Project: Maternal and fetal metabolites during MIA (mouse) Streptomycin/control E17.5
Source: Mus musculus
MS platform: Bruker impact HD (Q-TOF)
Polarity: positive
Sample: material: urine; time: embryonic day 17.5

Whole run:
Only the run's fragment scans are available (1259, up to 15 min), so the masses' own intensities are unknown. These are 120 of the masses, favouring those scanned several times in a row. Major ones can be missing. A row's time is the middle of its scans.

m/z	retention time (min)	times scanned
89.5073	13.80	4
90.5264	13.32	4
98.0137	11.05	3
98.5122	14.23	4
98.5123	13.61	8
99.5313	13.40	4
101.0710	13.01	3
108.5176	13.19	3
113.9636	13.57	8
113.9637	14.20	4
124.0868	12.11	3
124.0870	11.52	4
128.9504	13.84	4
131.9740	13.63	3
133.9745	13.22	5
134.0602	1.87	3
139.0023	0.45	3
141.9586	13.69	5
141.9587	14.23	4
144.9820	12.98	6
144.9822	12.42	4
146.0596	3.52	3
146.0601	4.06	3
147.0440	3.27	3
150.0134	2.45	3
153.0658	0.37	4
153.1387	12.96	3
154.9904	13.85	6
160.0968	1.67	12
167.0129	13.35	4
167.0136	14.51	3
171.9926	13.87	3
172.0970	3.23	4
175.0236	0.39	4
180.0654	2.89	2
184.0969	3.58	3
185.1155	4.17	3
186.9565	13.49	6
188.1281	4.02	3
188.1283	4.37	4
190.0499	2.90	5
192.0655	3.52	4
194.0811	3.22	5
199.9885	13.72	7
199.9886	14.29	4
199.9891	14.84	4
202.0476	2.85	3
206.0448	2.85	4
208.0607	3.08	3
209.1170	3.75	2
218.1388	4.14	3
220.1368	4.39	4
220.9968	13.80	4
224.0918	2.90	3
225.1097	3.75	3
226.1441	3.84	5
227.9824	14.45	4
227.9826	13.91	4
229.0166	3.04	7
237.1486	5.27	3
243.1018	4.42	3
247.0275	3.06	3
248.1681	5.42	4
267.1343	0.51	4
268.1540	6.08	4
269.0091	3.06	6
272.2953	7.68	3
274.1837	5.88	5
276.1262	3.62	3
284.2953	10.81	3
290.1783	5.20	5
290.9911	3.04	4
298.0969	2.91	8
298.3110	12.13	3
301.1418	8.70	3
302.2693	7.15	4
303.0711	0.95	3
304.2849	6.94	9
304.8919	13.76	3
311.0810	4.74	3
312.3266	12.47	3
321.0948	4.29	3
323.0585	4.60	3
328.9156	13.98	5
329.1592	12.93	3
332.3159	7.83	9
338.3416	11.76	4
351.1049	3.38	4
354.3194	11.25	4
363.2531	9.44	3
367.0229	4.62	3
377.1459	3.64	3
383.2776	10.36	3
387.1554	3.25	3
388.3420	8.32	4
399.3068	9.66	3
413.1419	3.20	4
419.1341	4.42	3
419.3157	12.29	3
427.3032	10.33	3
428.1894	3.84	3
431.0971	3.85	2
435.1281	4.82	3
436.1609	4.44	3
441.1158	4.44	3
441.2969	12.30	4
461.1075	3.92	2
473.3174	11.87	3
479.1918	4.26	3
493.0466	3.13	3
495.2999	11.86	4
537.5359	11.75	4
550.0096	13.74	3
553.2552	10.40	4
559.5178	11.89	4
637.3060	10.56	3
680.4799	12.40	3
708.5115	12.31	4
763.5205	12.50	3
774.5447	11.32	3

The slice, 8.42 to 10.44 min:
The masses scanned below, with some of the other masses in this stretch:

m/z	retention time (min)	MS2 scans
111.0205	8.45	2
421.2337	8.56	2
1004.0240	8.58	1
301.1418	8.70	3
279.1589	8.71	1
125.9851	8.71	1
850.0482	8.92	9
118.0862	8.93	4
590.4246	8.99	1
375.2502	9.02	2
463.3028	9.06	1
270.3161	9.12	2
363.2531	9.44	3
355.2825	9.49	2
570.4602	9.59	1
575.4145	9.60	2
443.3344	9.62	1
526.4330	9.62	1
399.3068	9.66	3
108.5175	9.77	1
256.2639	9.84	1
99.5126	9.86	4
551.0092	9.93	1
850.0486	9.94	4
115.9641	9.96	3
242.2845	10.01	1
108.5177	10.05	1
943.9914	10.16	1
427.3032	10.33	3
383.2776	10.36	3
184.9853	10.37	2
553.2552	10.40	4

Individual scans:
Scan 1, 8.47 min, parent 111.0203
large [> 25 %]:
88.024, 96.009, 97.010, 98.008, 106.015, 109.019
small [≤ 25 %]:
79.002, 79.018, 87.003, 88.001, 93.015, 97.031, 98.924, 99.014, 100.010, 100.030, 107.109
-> Formula: undetermined. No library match.

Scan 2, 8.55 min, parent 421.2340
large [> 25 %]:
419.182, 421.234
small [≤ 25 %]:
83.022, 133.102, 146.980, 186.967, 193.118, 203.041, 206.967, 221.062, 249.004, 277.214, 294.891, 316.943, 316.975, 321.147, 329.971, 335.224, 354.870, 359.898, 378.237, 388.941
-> Ion formula probably C18H39NaO7P+.

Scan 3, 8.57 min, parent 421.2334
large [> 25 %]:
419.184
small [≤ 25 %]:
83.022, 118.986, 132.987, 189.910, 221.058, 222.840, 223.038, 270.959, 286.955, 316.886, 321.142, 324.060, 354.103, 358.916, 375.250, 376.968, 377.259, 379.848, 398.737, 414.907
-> Composition C18H39NaO7P+; not identified further. Some main peaks are unassigned, so the spectrum may be mixed.

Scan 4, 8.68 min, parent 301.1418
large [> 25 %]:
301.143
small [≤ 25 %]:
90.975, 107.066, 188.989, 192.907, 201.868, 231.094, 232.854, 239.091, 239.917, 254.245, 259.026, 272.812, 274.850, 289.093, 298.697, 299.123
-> Ion formula probably C16H22NaO4+. Another ion of the same compound would help confirm this.

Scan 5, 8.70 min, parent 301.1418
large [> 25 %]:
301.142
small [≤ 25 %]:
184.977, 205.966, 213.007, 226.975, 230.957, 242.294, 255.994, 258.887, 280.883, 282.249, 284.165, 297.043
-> Composition C16H22NaO4+; not identified further. Another ion of the same compound would help confirm this.

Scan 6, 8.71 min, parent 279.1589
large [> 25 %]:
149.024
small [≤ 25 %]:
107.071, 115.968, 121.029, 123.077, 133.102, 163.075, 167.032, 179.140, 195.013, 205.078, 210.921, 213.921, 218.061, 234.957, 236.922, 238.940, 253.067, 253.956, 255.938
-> C16H23O4+; most likely C16H22O4 as [M+H]+. No structure assigned. Likely class: Benzene and substituted derivatives.
Ranked candidates for C16H22O4 [M+H]+:
0.09 Dibutyl phthalate, CCCCOC(=O)c1ccccc1C(=O)OCCCC
0.05 Diisobutyl phthalate, CC(C)COC(=O)c1ccccc1C(=O)OCC(C)C
0.03 Octyl hydrogen phthalate, CCCCCCCCOC(=O)c1ccccc1C(=O)O
0.83 none of these
Peak formulas, by exact mass:
163.075 C10H11O2+ (loss of C6H12O2)
149.024 C8H5O3+ (loss of C8H18O)
133.102 C10H13+ (loss of C6H10O4)
121.029 C7H5O2+ (loss of C9H18O2)
107.071 C4H11O3+ (loss of C12H12O)

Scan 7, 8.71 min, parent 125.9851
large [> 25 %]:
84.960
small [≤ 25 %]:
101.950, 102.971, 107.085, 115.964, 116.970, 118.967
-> Likely inorganic or metal-containing ion.

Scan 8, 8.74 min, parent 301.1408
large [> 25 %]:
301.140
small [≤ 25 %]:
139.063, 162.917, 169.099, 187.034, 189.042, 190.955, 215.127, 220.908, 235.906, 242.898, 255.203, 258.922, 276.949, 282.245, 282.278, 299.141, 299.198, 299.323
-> Appears at about the same time as scan 6, and the two masses fit one molecule, C16H22O4, as [M+H]+ there and [M+Na]+ here. The ion is then C16H22NaO4+.

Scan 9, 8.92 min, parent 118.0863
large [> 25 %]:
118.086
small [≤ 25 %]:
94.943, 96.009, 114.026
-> Ion formula probably C5H12NO2+.

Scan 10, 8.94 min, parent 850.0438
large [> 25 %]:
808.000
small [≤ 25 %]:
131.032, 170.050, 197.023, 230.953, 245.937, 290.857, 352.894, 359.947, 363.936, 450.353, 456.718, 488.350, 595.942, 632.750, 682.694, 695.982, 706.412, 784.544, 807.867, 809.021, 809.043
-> Precursor loses C3H6 to 808.000. Formula: undetermined. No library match.

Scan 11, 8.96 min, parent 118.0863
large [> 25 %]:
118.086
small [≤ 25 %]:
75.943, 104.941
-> Ion formula probably C5H12NO2+. A better scan would help confirm this.

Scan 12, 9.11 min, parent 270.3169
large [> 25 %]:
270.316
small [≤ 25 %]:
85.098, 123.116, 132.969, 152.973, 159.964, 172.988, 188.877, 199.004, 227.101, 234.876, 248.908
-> Ion formula probably C18H40N+. A better scan would help confirm this.

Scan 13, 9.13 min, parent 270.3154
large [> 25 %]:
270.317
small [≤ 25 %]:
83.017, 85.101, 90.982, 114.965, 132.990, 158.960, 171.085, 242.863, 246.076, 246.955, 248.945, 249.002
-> Ion formula probably C18H40N+.

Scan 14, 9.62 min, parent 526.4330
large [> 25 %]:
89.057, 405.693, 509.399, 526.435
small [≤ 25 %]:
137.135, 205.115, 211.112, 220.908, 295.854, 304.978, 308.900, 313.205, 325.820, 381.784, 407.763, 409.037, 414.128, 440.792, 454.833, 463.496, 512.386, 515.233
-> Ion formula probably C27H60NO8+. This spectrum alone may not be enough to confirm it.

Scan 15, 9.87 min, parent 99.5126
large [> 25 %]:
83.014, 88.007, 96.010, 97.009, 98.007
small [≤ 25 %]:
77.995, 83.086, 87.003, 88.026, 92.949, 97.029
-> Formula: undetermined. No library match.

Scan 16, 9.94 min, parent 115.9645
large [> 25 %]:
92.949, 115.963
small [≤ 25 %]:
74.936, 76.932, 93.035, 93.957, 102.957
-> Likely inorganic or metal-containing ion.

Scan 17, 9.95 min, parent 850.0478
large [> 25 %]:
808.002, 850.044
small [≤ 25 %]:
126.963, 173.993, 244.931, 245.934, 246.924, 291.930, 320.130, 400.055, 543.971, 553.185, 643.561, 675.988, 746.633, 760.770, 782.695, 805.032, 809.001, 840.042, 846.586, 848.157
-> Precursor loses C3H6 to 808.002, CH3NO to 805.032. Formula: undetermined. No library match.

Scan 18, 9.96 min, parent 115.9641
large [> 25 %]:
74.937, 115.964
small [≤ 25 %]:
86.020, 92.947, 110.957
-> Likely inorganic or metal-containing ion. A better scan would help confirm this.

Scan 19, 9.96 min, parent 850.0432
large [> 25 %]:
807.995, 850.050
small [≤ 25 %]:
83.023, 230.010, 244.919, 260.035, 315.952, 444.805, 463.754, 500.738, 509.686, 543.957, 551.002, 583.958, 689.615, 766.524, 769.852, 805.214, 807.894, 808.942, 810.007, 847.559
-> Precursor loses C3H6 to 807.995. Formula: undetermined. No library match.

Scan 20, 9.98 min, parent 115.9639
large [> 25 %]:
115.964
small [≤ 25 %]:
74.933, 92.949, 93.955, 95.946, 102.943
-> Likely inorganic or metal-containing ion. A better scan would help confirm this.

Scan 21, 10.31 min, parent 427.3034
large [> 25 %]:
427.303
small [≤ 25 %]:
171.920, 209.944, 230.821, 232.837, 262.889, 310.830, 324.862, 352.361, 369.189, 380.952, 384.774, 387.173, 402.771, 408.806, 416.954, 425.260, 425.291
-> Ion formula probably C22H44NaO6+. Another ion of the same compound would help confirm this.

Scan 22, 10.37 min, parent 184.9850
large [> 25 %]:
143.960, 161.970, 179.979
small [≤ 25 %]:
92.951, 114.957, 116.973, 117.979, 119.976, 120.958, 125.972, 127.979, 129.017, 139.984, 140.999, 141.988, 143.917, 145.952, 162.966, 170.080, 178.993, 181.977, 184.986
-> Likely inorganic or metal-containing ion.

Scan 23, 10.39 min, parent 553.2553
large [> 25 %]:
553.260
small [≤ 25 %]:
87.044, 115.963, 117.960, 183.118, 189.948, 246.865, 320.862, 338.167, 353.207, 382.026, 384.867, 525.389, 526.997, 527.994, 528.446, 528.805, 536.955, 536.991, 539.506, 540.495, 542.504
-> Formula: undetermined. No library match.

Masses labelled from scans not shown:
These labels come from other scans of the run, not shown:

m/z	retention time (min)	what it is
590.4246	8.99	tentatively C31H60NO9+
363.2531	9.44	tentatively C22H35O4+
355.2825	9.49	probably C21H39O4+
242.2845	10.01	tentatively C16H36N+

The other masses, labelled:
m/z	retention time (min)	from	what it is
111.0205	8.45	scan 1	unlabelled
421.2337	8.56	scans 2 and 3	tentatively C18H39NaO7P+
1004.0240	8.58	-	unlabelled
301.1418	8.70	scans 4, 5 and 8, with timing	probably [M+Na]+ of the molecule that gives 279.1589 (C16H22O4)
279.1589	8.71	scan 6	probably C16H22O4 [M+H]+
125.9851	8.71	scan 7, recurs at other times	probably an inorganic or metal-containing ion (perhaps background, or a peak's tail)
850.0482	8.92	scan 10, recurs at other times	unlabelled (perhaps background, or a peak's tail)
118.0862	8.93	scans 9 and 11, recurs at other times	tentatively C5H12NO2+ (perhaps background, or a peak's tail)
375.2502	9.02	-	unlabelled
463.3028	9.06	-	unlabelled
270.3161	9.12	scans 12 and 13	tentatively C18H40N+
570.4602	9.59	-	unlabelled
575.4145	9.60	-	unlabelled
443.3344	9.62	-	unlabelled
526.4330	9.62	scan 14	tentatively C27H60NO8+
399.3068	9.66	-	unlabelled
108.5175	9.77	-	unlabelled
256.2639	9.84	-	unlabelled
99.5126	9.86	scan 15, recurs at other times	unlabelled (perhaps background, or a peak's tail)
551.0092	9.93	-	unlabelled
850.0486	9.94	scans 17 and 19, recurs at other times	unlabelled (perhaps background, or a peak's tail)
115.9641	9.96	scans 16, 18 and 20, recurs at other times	probably an inorganic or metal-containing ion (perhaps background, or a peak's tail)
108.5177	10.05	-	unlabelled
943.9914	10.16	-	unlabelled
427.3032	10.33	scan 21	tentatively C22H44NaO6+
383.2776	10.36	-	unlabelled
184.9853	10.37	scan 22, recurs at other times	probably an inorganic or metal-containing ion (perhaps background, or a peak's tail)
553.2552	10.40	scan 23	unlabelled

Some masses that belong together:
- At 8.71 min, 2 masses probably come from one molecule, C16H22O4: 279.1589 [M+H]+ and 301.1418 [M+Na]+.